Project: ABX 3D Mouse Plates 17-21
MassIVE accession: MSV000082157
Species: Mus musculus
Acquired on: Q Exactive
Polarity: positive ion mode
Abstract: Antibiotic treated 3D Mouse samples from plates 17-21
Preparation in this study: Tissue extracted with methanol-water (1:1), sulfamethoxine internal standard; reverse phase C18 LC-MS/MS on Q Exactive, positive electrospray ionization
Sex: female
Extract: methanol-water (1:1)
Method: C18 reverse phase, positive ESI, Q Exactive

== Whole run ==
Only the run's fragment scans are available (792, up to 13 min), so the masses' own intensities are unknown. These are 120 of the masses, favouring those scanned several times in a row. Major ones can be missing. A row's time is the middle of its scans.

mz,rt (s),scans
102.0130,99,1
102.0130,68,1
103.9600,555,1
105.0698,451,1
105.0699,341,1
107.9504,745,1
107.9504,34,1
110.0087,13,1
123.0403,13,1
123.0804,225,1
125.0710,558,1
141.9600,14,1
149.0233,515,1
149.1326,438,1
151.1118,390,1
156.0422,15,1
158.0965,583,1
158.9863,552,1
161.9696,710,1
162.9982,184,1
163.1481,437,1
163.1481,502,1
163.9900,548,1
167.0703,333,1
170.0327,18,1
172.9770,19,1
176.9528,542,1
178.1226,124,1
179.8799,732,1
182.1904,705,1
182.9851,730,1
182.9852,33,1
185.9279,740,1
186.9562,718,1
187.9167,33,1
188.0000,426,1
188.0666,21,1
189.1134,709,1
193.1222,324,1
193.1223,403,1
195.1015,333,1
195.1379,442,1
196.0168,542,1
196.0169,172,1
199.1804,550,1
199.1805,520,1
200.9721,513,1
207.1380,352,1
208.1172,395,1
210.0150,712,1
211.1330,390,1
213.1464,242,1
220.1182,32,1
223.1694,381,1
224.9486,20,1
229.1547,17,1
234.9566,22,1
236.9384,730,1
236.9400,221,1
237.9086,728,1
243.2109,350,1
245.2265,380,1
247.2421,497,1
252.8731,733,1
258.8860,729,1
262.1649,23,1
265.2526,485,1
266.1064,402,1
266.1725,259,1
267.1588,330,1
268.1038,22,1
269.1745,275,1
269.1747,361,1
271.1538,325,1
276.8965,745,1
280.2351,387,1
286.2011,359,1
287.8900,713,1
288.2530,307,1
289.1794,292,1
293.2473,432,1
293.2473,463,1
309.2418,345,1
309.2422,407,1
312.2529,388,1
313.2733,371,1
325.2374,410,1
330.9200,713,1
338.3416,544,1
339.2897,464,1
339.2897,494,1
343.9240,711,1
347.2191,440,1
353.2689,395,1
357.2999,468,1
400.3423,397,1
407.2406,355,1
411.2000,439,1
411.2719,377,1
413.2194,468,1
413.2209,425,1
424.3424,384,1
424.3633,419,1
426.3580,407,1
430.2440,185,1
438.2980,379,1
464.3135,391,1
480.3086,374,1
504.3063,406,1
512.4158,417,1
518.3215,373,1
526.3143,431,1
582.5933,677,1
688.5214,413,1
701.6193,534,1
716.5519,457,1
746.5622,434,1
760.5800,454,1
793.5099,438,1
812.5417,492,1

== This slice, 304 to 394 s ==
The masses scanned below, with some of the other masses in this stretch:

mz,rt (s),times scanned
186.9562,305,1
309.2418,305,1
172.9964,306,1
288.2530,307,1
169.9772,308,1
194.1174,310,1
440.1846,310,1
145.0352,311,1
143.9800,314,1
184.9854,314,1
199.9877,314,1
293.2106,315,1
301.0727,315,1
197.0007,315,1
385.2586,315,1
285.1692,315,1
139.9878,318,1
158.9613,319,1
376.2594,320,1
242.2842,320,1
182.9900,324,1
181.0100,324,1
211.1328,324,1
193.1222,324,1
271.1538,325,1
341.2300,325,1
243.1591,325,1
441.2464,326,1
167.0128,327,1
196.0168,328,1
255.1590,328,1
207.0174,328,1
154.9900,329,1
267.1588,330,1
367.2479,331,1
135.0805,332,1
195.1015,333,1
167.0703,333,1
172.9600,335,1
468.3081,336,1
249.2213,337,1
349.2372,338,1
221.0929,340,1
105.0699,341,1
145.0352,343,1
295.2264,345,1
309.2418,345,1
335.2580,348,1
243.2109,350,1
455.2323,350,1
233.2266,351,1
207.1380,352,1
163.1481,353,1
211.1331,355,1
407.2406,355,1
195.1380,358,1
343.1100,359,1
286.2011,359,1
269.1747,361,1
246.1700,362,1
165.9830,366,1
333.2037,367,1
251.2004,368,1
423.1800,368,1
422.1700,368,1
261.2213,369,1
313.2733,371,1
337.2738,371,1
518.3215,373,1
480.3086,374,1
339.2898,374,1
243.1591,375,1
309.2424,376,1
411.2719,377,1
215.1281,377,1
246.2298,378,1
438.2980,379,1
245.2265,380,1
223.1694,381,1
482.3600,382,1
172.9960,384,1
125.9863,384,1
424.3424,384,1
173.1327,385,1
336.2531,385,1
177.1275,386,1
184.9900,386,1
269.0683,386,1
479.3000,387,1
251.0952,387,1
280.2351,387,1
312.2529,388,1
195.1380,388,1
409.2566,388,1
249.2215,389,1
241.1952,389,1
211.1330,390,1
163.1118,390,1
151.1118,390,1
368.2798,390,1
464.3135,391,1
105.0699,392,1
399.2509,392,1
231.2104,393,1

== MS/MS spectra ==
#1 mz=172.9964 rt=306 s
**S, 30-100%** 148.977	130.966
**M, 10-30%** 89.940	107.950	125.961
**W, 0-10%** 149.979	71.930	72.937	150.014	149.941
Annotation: Likely inorganic or metal-containing ion. Confidence 0.80.

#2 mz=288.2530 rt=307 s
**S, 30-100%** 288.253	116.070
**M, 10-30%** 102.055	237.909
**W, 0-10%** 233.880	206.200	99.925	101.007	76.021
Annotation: Likely 2-(dodecylamino)-3-hydroxybutanoic acid, CCCCCCCCCCCCNC(C(=O)O)C(C)O or a close isomer (C16H33NO3, [M+H]+). Confidence 0.77.
Possible structures for C16H33NO3 [M+H]+ (probability): 2-(dodecylamino)-3-hydroxybutanoic acid, CCCCCCCCCCCCNC(C(=O)O)C(C)O 0.34 | 3-[2-hydroxydodecyl(methyl)amino]propanoic acid, CCCCCCCCCCC(O)CN(C)CCC(=O)O 0.06 | not listed 0.60
Annotated peaks: m/z 102.055 C4H8NO2+ | m/z 116.070 C5H10NO2+ | m/z 288.253 C16H34NO3+ precursor

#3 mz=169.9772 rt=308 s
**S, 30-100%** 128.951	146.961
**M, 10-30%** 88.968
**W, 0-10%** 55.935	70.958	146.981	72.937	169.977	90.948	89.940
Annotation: Likely inorganic or metal-containing ion. Confidence 0.80.

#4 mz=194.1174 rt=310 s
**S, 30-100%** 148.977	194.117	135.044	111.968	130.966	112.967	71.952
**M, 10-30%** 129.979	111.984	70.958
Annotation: Composition C11H16NO2+; not identified further. Much of the strong signal is not assigned to this ion.

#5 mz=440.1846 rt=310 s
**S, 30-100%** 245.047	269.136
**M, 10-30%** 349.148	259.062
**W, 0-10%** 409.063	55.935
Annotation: Formula candidates: C20H30N3O6S+, score 0.26.

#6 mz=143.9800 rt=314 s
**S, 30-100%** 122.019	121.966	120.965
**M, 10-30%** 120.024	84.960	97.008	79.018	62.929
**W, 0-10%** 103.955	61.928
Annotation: Likely inorganic or metal-containing ion. Confidence 0.80.

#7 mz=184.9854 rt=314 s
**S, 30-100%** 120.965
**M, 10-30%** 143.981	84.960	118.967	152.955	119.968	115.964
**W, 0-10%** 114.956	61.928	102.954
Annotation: Likely inorganic or metal-containing ion. Confidence 0.80.

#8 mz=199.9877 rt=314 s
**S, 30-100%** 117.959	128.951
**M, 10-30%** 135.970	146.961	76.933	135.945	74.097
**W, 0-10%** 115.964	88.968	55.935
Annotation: Likely inorganic or metal-containing ion. Confidence 0.80.

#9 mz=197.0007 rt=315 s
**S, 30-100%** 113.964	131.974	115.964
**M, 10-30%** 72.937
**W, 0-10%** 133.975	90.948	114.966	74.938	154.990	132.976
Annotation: Likely inorganic or metal-containing ion. Confidence 0.80.

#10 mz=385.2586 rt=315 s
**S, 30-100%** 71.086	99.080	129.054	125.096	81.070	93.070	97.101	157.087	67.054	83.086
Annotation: Ion formula probably C21H37O6+. Confidence 0.89.
Annotated peaks: m/z 67.054 C5H7+ | m/z 71.086 C5H11+ | m/z 81.070 C6H9+ | m/z 83.086 C6H11+ | m/z 93.070 C7H9+ | m/z 97.101 C7H13+ | m/z 99.080 C6H11O+ | m/z 125.096 C8H13O+ | m/z 129.054 C6H9O3+ | m/z 157.087 C8H13O3+

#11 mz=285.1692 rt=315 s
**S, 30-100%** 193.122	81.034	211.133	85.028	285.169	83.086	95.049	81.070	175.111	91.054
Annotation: C15H25O5+; most likely C15H24O5 as [M+H]+. No structure assigned. Confidence 0.73. Class: Fatty Acyls.
Possible structures for C15H24O5 [M+H]+ (probability): O=C(CCCCCCCc1ccco1)OCC(O)CO (in silico) 0.11 | CCC=CCC1C(=O)CCC1CC(=O)OCC(O)CO 0.10 | not listed 0.79
Annotated peaks: m/z 81.034 C5H5O+ | m/z 81.070 C6H9+ | m/z 83.086 C6H11+ | m/z 85.028 C4H5O2+ | m/z 91.054 C7H7+ | m/z 95.049 C6H7O+ | m/z 175.111 C12H15O+ | m/z 193.122 C12H17O2+ (C3H8O3 lost) | m/z 211.133 C12H19O3+ (C3H6O2 lost) | m/z 285.169 C15H25O5+ precursor

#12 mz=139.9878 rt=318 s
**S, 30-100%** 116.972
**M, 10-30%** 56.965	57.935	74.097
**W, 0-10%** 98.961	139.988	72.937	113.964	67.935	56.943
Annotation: Likely inorganic or metal-containing ion. Confidence 0.80.

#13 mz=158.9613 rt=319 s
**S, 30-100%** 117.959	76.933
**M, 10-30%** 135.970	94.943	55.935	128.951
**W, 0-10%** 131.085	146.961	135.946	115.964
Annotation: Likely salt cluster ion. Confidence 0.80.

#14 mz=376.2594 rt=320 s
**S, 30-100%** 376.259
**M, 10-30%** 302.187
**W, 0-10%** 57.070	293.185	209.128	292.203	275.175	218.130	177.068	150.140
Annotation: Likely CC(C)(C)C(=O)Nc1cc(NC(=O)C(C)(C)C)cc(NC(=O)C(C)(C)C)c1 (C21H33N3O3, [M+H]+). Confidence 0.75.
Possible structures for C21H33N3O3 [M+H]+ (probability): CC(C)(C)C(=O)Nc1cc(NC(=O)C(C)(C)C)cc(NC(=O)C(C)(C)C)c1 0.75 | not listed 0.25
Annotated peaks: m/z 57.070 C4H9+ | m/z 209.128 C11H17N2O2+ | m/z 218.130 C12H16N3O+ | m/z 275.175 C16H23N2O2+ | m/z 293.185 C16H25N2O3+ (C5H9N lost) | m/z 302.187 C17H24N3O2+ (C4H10O lost) | m/z 376.259 C21H34N3O3+ precursor

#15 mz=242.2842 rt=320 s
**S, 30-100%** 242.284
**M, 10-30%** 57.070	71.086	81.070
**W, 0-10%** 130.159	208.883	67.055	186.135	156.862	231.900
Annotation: Composition C16H36N+; not identified further.

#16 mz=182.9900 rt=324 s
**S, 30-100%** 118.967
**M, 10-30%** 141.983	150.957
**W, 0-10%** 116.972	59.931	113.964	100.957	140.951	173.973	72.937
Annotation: Likely inorganic or metal-containing ion. Confidence 0.80.

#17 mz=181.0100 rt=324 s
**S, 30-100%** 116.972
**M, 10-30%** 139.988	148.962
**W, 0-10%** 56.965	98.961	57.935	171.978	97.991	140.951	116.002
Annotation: Likely inorganic or metal-containing ion. Confidence 0.80.

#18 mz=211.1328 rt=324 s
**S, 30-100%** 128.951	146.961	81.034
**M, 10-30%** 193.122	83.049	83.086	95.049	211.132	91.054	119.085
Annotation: C12H19O3+; most likely C12H18O3 as [M+H]+. No structure assigned. Much of the strong signal is not assigned to this ion.

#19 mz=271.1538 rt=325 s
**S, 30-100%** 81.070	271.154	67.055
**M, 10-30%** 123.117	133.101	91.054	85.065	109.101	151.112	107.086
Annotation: Ion formula probably C14H23O5+. Confidence 0.74.
Annotated peaks: m/z 67.055 C5H7+ | m/z 81.070 C6H9+ | m/z 85.065 C5H9O+ | m/z 91.054 C7H7+ | m/z 107.086 C8H11+ | m/z 109.101 C8H13+ | m/z 123.117 C9H15+ | m/z 133.101 C10H13+ | m/z 151.112 C10H15O+ | m/z 271.154 C14H23O5+ precursor

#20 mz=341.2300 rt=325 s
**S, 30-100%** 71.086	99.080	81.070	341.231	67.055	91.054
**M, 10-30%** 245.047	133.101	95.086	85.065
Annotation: Formula candidates: C17H34NaO5+, score 0.18. Low-mass fragments fit 133.101 C10H13+, 99.080 C6H11O+, 95.086 C7H11+, 91.054 C7H7+, 85.065 C5H9O+, 81.070 C6H9+, 71.086 C5H11+, 67.055 C5H7+. Possible markers: 91.054 (benzyl or tropylium).

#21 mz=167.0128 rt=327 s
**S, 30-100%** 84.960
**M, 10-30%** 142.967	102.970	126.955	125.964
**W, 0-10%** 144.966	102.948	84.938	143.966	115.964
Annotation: Likely inorganic or metal-containing ion. Confidence 0.80.

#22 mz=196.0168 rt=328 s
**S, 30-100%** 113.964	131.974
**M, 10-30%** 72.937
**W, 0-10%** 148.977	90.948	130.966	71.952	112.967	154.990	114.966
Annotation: Likely inorganic or metal-containing ion. Confidence 0.80.

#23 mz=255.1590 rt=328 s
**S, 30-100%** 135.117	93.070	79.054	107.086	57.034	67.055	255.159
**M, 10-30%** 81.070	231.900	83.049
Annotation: C14H23O4+; most likely C14H22O4 as [M+H]+. No structure assigned. Confidence 0.70.
Annotated peaks: m/z 57.034 C3H5O+ | m/z 67.055 C5H7+ | m/z 79.054 C6H7+ | m/z 81.070 C6H9+ | m/z 83.049 C5H7O+ | m/z 93.070 C7H9+ | m/z 107.086 C8H11+ | m/z 135.117 C10H15+ | m/z 255.159 C14H23O4+ precursor

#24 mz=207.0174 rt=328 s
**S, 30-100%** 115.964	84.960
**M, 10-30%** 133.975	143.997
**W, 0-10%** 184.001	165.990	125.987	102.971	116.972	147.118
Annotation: Likely inorganic or metal-containing ion. Confidence 0.80.

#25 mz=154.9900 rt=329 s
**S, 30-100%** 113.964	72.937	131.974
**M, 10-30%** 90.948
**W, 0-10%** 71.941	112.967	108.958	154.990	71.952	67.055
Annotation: Likely inorganic or metal-containing ion. Confidence 0.80.

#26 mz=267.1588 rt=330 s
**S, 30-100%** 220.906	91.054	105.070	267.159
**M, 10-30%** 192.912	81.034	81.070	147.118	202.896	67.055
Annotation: Composition C15H23O4+; not identified further. Confidence 0.90.
Possible structures for C15H24O5 [M+H-H2O]+ (probability): O=C(CCCCCCCc1ccco1)OCC(O)CO (in silico) 0.13 | CCC=CCC1C(=O)CCC1CC(=O)OCC(O)CO 0.06 | not listed 0.81
Annotated peaks: m/z 67.055 C5H7+ | m/z 81.034 C5H5O+ | m/z 81.070 C6H9+ | m/z 91.054 C7H7+ | m/z 105.070 C8H9+ | m/z 147.118 C11H15+ | m/z 267.159 C15H23O4+ precursor

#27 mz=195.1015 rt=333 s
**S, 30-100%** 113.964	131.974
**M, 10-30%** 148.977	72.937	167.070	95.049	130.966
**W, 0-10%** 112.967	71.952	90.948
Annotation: C11H15O3+; most likely C11H14O3 as [M+H]+. No structure assigned. Much of the strong signal is not assigned to this ion.

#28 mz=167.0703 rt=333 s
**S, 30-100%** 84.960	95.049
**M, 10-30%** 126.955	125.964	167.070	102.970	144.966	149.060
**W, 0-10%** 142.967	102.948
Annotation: Composition C9H11O3+; not identified further. Possibly formed in the source. Much of the strong signal is not assigned to this ion.

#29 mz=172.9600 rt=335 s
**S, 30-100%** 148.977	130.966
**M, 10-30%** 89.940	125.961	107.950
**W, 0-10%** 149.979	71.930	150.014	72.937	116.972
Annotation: Likely inorganic or metal-containing ion. Confidence 0.80.

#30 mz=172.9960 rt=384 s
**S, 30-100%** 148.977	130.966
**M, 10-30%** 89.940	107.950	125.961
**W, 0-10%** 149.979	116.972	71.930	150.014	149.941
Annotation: Likely inorganic or metal-containing ion. Confidence 0.80.

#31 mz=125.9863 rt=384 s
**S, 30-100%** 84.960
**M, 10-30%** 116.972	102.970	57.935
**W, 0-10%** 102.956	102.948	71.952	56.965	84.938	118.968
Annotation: Likely inorganic or metal-containing ion. Confidence 0.80.

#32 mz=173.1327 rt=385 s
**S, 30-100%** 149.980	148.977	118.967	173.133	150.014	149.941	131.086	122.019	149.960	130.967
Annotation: Composition C13H17+; not identified further. This scan alone may not settle the call. Much of the strong signal is not assigned to this ion.

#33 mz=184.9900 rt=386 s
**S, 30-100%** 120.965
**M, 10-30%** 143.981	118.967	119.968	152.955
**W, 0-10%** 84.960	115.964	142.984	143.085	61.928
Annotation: Likely inorganic or metal-containing ion. Confidence 0.80.

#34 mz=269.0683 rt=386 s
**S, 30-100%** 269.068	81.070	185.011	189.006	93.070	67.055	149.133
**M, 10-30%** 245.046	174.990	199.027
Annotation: Formula candidates: C11H14N2O4P+, score 0.84. Top candidate: [M+H]+ of C11H13N2O4P. Under C11H14N2O4P+: assigned product ions: 199.027 C7H8N2O3P+, 189.006 C5H6N2O4P+, 185.011 C6H6N2O3P+, 174.990 C4H4N2O4P+, 93.070 C7H9+, 81.070 C6H9+, 67.055 C5H7+.

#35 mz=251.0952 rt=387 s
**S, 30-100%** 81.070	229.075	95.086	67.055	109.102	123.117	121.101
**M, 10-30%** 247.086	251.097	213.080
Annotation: Low-mass fragments fit 123.117 C9H15+, 121.101 C9H13+, 109.102 C8H13+, 95.086 C7H11+, 81.070 C6H9+, 67.055 C5H7+.

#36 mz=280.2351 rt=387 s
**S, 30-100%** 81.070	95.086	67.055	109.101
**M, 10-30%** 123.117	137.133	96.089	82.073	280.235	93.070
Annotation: Composition C18H31O2+; not identified further. Confidence 0.97. Class: Fatty Acyls. The selected precursor is its M+1 isotope peak.

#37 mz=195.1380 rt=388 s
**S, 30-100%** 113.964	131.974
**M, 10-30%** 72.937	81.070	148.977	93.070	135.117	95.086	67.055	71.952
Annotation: C12H19O2+; most likely C12H18O2 as [M+H]+. No structure assigned. Much of the strong signal is not assigned to this ion.

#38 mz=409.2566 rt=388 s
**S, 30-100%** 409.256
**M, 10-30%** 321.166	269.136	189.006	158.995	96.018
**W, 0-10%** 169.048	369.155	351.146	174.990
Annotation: Ion formula probably C21H38NaO6+. This scan alone may not settle the call.

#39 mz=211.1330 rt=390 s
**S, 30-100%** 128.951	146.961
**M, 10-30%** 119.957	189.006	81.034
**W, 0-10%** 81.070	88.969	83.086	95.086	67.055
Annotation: C12H19O3+; most likely C12H18O3 as [M+H]+. No structure assigned. Much of the strong signal is not assigned to this ion.

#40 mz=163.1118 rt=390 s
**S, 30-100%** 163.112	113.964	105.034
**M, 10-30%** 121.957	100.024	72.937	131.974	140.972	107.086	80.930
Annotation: Ion formula probably C11H15O+. Much of the strong signal is not assigned to this ion.

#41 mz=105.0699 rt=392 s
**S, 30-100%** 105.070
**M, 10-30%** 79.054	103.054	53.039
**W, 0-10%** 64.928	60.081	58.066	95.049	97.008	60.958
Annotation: Composition C8H9+; not identified further.

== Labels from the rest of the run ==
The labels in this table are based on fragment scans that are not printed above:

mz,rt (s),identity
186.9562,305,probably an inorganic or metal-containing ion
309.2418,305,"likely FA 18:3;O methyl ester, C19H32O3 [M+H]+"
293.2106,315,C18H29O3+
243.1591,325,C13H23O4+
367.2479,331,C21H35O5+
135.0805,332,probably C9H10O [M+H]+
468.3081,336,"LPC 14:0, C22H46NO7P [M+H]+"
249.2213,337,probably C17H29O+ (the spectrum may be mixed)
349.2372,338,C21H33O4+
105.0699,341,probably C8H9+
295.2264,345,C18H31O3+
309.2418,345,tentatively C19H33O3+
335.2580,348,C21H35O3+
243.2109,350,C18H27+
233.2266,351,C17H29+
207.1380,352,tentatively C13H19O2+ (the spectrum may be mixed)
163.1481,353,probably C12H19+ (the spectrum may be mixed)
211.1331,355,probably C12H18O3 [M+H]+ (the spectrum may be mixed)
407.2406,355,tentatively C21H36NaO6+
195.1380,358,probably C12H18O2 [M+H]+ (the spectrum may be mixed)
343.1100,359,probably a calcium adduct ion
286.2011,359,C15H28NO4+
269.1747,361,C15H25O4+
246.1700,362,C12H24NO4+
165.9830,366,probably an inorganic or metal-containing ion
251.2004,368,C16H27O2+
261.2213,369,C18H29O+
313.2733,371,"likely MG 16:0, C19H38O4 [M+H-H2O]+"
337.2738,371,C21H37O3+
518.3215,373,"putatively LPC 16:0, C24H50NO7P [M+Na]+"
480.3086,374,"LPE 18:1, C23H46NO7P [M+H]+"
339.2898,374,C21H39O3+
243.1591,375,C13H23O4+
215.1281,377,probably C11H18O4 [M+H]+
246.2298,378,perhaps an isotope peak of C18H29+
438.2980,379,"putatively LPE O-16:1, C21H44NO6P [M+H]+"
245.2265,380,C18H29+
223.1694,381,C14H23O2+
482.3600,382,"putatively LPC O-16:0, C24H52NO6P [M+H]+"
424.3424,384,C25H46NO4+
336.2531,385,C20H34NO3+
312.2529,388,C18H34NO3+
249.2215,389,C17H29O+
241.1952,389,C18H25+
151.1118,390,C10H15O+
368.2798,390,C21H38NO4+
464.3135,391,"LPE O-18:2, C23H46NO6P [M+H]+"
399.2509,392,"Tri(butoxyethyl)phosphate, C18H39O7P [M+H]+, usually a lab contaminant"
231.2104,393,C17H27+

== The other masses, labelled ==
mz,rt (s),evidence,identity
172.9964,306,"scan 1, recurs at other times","probably an inorganic or metal-containing ion (perhaps background, or a peak's tail)"
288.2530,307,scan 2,"likely 2-(dodecylamino)-3-hydroxybutanoic acid or an isomer, C16H33NO3 [M+H]+"
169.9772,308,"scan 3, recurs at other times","probably an inorganic or metal-containing ion (perhaps background, or a peak's tail)"
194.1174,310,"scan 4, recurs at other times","probably C11H16NO2+ (the spectrum may be mixed) (perhaps background, or a peak's tail)"
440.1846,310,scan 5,unknown
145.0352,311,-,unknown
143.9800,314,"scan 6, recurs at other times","probably an inorganic or metal-containing ion (perhaps background, or a peak's tail)"
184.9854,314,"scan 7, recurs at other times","probably an inorganic or metal-containing ion (perhaps background, or a peak's tail)"
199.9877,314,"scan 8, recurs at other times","probably an inorganic or metal-containing ion (perhaps background, or a peak's tail)"
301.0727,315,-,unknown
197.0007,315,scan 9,probably an inorganic or metal-containing ion
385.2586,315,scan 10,tentatively C21H37O6+
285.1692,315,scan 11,probably C15H24O5 [M+H]+
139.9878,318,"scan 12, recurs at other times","probably an inorganic or metal-containing ion (perhaps background, or a peak's tail)"
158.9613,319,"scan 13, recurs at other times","probably a salt cluster ion (perhaps background, or a peak's tail)"
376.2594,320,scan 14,"likely CC(C)(C)C(=O)Nc1cc(NC(=O)C(C)(C)C)cc(NC(=O)C(C)(C)C)c1, C21H33N3O3 [M+H]+, usually a lab contaminant"
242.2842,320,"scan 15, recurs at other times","probably C16H36N+ (perhaps background, or a peak's tail)"
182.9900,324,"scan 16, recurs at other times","probably an inorganic or metal-containing ion (perhaps background, or a peak's tail)"
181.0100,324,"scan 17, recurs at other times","probably an inorganic or metal-containing ion (perhaps background, or a peak's tail)"
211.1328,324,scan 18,probably C12H18O3 [M+H]+ (the spectrum may be mixed)
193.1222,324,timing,probably [M+H-H2O]+ of the molecule that gives 211.1328 (C12H18O3)
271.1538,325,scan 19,tentatively C14H23O5+
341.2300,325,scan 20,unknown
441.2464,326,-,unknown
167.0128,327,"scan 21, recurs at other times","probably an inorganic or metal-containing ion (perhaps background, or a peak's tail)"
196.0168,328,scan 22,probably an inorganic or metal-containing ion
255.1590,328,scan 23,probably C14H22O4 [M+H]+
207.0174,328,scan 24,probably an inorganic or metal-containing ion
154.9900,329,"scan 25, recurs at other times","probably an inorganic or metal-containing ion (perhaps background, or a peak's tail)"
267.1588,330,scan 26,C15H23O4+
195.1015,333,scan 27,probably C11H14O3 [M+H]+ (the spectrum may be mixed)
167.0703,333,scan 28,probably C9H11O3+ (the spectrum may be mixed)
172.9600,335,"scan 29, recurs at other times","probably an inorganic or metal-containing ion (perhaps background, or a peak's tail)"
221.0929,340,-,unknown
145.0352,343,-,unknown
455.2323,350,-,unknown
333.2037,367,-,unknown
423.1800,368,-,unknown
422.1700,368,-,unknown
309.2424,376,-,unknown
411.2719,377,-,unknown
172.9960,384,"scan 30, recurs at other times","probably an inorganic or metal-containing ion (perhaps background, or a peak's tail)"
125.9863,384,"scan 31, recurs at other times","probably an inorganic or metal-containing ion (perhaps background, or a peak's tail)"
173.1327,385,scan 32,probably C13H17+ (the spectrum may be mixed)
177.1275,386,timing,probably [M+H-H2O]+ of the molecule that gives 195.1380 (C12H18O2)
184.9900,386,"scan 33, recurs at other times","probably an inorganic or metal-containing ion (perhaps background, or a peak's tail)"
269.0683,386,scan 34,unknown
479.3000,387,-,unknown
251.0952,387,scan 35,unknown
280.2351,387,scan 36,perhaps an isotope peak of C18H31O2+
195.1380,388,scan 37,probably C12H18O2 [M+H]+ (the spectrum may be mixed)
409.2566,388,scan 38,tentatively C21H38NaO6+
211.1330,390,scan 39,probably C12H18O3 [M+H]+ (the spectrum may be mixed)
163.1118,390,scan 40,tentatively C11H15O+ (the spectrum may be mixed)
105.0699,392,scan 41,probably C8H9+

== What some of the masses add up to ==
- At 324 s, 2 masses probably come from one molecule, C12H18O3: 211.1328 [M+H]+ and 193.1222 [M+H-H2O]+.
- At 388 s, 2 masses probably come from one molecule, C12H18O2: 195.1380 [M+H]+ and 177.1275 [M+H-H2O]+.